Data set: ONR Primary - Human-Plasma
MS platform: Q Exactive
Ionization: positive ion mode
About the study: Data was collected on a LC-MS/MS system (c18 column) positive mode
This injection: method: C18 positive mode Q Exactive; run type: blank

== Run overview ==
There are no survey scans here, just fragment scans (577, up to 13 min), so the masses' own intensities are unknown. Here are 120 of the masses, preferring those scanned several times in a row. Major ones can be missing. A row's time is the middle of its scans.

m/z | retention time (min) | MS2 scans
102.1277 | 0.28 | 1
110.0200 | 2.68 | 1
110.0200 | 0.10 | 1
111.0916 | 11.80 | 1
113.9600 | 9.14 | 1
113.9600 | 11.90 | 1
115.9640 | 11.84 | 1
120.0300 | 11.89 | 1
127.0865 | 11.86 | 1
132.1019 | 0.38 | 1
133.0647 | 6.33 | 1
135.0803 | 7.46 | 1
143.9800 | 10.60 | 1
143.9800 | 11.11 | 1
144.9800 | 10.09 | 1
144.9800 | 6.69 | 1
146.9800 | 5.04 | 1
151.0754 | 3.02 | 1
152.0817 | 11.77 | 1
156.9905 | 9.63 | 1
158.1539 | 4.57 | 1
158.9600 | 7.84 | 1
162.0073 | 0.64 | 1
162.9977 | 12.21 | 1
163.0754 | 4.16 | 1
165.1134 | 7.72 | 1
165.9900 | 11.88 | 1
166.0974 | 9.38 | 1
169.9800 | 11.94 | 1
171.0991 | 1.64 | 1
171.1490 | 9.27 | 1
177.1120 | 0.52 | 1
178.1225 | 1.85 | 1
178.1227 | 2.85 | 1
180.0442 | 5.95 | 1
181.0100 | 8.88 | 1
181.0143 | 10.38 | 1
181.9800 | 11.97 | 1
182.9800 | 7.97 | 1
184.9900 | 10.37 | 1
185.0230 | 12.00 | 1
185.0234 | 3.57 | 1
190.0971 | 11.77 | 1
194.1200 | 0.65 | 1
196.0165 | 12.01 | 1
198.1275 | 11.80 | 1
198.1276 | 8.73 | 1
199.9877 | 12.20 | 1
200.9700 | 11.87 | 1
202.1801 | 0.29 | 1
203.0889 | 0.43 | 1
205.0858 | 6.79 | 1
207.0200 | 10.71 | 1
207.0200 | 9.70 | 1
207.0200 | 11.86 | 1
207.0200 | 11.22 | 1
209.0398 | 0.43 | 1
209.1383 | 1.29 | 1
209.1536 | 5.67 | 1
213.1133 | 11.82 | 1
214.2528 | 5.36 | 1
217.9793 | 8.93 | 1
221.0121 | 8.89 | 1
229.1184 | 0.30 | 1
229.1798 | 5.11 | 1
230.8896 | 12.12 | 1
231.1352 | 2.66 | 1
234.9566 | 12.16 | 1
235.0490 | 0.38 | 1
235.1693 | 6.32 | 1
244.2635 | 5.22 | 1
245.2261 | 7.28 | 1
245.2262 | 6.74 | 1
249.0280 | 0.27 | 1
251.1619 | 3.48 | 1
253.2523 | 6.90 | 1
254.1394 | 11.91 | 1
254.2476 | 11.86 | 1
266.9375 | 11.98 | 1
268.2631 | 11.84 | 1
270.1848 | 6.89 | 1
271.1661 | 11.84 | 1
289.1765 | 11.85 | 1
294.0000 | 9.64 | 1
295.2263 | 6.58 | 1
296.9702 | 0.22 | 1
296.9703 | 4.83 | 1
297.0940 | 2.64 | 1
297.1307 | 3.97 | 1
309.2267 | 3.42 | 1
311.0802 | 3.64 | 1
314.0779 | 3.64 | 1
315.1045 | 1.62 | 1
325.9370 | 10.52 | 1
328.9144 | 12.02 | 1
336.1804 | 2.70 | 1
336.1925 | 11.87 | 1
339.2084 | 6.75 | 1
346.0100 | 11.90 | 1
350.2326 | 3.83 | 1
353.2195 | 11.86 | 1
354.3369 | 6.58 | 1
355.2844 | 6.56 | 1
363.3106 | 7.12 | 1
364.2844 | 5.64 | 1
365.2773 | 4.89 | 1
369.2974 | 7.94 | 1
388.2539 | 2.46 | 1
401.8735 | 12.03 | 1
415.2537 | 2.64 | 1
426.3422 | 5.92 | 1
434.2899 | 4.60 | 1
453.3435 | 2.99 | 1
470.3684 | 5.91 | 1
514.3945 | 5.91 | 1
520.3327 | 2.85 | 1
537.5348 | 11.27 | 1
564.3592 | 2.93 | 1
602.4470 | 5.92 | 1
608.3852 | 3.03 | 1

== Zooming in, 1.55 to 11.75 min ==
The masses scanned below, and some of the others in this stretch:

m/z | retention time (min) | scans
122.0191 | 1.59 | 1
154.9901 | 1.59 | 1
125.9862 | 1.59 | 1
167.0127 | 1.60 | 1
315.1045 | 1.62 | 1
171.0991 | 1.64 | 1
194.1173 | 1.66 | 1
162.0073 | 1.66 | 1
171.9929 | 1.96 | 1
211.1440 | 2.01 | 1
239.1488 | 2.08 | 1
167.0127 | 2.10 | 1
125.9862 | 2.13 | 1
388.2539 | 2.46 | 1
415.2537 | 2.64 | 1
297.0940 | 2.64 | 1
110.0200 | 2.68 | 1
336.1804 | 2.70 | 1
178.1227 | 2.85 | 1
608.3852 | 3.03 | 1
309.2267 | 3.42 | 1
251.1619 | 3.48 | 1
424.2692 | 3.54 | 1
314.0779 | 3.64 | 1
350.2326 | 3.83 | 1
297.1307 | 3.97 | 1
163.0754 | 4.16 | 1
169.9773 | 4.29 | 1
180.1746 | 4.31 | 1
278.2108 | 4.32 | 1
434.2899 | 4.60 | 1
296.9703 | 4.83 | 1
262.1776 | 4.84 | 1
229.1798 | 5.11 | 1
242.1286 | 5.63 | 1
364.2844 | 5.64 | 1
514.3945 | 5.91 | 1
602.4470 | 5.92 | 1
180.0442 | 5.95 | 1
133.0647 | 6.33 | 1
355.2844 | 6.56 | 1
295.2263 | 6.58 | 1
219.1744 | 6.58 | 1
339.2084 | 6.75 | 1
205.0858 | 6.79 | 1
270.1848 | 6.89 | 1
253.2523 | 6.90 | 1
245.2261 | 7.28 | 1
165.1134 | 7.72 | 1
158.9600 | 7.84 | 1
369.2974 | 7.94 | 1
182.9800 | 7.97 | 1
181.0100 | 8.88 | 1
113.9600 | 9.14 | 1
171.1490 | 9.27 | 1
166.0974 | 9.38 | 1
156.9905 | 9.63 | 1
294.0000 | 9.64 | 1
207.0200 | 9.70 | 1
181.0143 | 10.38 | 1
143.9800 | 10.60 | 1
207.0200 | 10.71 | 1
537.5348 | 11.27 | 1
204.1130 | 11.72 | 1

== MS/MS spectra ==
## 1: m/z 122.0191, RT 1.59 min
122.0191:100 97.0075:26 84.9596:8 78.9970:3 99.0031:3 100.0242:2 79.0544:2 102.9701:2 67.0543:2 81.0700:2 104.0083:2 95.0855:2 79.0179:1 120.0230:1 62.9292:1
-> No annotation.

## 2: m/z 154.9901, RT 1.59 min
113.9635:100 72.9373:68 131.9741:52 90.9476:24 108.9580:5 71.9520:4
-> Reads as inorganic or metal-containing ion.

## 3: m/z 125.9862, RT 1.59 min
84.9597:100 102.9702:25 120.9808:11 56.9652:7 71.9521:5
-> Likely calcium adduct ion: CaC3H4NO2+.

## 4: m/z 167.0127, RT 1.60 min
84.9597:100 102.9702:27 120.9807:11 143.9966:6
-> Reads as inorganic or metal-containing ion.

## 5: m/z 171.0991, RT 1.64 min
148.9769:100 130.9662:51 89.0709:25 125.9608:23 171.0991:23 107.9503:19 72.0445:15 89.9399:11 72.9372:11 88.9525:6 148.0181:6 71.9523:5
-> Not annotated.

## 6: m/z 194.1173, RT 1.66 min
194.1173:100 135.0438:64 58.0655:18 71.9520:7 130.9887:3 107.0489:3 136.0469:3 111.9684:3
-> Tentatively (4-carboxyphenyl)methyl-trimethylazanium, C[N+](C)(C)Cc1ccc(C(=O)O)cc1 or a related isomer (C11H16NO2, [M]+).
Peak assignments: m/z 58.0655 C3H8N+; m/z 107.0489 C7H7O+ (loss of C4H9NO); m/z 135.0438 C8H7O2+ (loss of C3H9N); m/z 194.1173 C11H16NO2+ (precursor)
Candidates for C11H16NO2 [M]+, with the chance of each: (4-carboxyphenyl)methyl-trimethylazanium, C[N+](C)(C)Cc1ccc(C(=O)O)cc1: 0.39; (3-carboxyphenyl)methyl-trimethylazanium, C[N+](C)(C)Cc1cccc(C(=O)O)c1: 0.06; not listed: 0.55

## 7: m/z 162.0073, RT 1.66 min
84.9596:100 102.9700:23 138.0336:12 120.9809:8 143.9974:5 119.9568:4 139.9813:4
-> Reads as metal adduct ion.

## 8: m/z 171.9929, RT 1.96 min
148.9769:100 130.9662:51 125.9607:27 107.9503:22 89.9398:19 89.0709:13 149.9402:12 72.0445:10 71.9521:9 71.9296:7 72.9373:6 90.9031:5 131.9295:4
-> Reads as inorganic or metal-containing ion.

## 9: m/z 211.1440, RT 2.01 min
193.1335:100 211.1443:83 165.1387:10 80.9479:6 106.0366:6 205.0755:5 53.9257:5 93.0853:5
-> Ion C11H19N2O2+, likely [M+H]+ of C11H18N2O2; structure open.
Peak assignments: m/z 165.1387 C10H17N2+ (loss of CH2O2); m/z 193.1335 C11H17N2O+ (loss of H2O); m/z 211.1443 C11H19N2O2+ (precursor)

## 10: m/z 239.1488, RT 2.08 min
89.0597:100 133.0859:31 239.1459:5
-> [M+H]+ of C10H22O6; best candidate, uncertain: pentaethylene glycol, OCCOCCOCCOCCOCCO.
Peak assignments: m/z 89.0597 C4H9O2+; m/z 133.0859 C6H13O3+; m/z 239.1459 C10H23O6+ (precursor)
Candidates for C10H22O6 [M+H]+, with the chance of each: pentaethylene glycol, OCCOCCOCCOCCOCCO: 0.67; not listed: 0.33

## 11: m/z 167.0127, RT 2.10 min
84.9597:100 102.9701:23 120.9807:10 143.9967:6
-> Reads as inorganic or metal-containing ion.

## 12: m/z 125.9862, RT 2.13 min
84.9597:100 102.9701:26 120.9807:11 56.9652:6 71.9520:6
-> Likely calcium adduct ion: CaC3H4NO2+.

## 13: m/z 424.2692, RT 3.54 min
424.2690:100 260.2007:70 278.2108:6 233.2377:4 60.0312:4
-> Composition C23H38NO6+; not identified further.
Peak assignments: m/z 260.2007 C17H26NO+; m/z 278.2108 C17H28NO2+; m/z 424.2690 C23H38NO6+ (precursor)

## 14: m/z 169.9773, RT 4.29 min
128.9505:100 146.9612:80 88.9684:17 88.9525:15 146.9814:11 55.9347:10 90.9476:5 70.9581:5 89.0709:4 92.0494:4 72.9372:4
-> Reads as inorganic or metal-containing ion.

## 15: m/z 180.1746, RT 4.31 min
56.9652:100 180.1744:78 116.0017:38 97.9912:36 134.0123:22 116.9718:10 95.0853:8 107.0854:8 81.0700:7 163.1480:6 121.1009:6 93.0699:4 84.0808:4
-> Composition C12H22N+; not identified further. Possibly formed in the source. Some main peaks are unassigned, so the spectrum may be mixed.

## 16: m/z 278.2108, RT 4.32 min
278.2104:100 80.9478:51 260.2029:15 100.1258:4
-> Ion formula probably C17H28NO2+. This scan alone may not settle the call.

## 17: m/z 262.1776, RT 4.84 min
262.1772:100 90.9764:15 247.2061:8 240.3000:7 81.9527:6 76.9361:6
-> Composition C14H25NNaO2+; not identified further. This ion alone may not settle the call.

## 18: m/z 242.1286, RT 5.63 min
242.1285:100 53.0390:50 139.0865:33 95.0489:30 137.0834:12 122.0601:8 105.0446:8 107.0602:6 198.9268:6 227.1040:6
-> Ion C14H16N3O+, likely [M+H]+ of C14H15N3O; structure open.
Peak assignments: m/z 53.0390 C4H5+; m/z 95.0489 C6H7O+; m/z 105.0446 C6H5N2+; m/z 107.0602 C6H7N2+; m/z 122.0601 C7H8NO+; m/z 137.0834 C8H11NO+•; m/z 139.0865 C7H11N2O+; m/z 242.1285 C14H16N3O+ (precursor)

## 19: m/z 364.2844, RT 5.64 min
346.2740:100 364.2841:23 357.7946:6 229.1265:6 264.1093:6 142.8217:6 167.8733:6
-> Composition C22H38NO3+; not identified further.
Peak assignments: m/z 346.2740 C22H36NO2+ (loss of H2O); m/z 364.2841 C22H38NO3+ (precursor)

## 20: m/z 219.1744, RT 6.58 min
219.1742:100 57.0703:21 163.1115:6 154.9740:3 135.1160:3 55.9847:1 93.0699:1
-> Composition C15H23O+; not identified further.
Peak assignments: m/z 57.0703 C4H9+; m/z 93.0699 C7H9+; m/z 135.1160 C10H15+ (loss of C5H8O); m/z 163.1115 C11H15O+ (loss of C4H8); m/z 219.1742 C15H23O+ (precursor)

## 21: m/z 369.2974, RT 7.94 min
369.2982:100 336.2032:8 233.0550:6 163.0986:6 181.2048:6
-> Composition C20H42NaO4+; not identified further. This ion alone may not settle the call.

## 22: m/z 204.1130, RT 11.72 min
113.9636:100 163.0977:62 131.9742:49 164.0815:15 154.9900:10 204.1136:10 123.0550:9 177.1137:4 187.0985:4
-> Ion formula probably C11H14N3O+. The call may need more than this one scan. Some main peaks are unassigned, so the spectrum may be mixed.

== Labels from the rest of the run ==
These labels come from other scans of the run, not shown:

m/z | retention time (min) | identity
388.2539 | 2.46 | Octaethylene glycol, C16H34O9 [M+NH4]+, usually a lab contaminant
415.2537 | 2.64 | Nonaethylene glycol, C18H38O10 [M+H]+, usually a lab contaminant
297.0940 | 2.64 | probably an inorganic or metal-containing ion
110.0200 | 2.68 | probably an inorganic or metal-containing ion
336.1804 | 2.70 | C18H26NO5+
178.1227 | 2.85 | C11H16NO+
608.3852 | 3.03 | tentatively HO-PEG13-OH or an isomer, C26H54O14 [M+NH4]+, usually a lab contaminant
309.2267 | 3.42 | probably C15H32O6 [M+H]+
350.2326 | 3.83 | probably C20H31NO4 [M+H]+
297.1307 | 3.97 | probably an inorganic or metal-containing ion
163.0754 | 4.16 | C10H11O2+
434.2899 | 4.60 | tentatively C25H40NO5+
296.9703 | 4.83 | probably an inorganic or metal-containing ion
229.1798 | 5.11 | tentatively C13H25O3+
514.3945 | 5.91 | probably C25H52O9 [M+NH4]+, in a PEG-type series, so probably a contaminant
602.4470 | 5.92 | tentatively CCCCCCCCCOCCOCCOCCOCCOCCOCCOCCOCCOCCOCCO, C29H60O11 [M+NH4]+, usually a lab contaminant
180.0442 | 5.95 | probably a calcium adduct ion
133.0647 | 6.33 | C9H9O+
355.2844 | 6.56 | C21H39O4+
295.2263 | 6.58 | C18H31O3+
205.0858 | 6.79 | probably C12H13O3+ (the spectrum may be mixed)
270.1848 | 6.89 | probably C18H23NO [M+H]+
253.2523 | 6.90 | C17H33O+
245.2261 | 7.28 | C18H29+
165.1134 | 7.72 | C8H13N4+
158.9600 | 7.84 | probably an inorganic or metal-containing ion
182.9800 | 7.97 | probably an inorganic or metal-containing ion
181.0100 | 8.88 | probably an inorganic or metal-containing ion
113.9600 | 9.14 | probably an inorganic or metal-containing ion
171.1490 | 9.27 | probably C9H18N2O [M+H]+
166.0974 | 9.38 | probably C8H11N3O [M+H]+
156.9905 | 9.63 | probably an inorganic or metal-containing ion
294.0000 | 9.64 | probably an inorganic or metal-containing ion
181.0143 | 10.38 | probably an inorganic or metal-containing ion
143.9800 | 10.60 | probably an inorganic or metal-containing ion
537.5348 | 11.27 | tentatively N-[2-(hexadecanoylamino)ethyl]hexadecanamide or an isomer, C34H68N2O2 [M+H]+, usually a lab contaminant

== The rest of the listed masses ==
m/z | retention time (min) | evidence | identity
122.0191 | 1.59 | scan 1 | not assigned
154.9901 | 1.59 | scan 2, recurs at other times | probably an inorganic or metal-containing ion (perhaps background, or a peak's tail)
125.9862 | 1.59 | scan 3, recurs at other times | probably a calcium adduct ion (perhaps background, or a peak's tail)
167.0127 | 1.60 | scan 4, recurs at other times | probably an inorganic or metal-containing ion (perhaps background, or a peak's tail)
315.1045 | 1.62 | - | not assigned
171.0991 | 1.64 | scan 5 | not assigned
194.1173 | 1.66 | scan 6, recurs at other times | tentatively (4-carboxyphenyl)methyl-trimethylazanium or an isomer, C11H16NO2 [M]+, usually a lab contaminant (perhaps background, or a peak's tail)
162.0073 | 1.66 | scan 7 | probably a metal adduct ion
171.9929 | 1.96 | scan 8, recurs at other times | probably an inorganic or metal-containing ion (perhaps background, or a peak's tail)
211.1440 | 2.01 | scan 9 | probably C11H18N2O2 [M+H]+
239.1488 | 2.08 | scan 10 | tentatively pentaethylene glycol, C10H22O6 [M+H]+, usually a lab contaminant
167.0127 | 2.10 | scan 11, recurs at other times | probably an inorganic or metal-containing ion (perhaps background, or a peak's tail)
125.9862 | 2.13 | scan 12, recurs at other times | probably a calcium adduct ion (perhaps background, or a peak's tail)
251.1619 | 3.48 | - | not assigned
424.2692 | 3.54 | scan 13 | C23H38NO6+
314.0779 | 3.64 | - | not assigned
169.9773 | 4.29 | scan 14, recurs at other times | probably an inorganic or metal-containing ion (perhaps background, or a peak's tail)
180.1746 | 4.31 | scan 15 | probably C12H22N+ (the spectrum may be mixed)
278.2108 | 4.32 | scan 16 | tentatively C17H28NO2+
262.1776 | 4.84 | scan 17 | probably C14H25NNaO2+
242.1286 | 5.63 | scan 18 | probably C14H15N3O [M+H]+
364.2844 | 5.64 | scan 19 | C22H38NO3+
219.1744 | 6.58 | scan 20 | C15H23O+
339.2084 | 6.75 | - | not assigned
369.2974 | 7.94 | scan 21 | probably C20H42NaO4+
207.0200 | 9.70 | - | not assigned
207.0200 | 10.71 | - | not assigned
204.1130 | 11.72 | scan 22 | tentatively C11H14N3O+ (the spectrum may be mixed)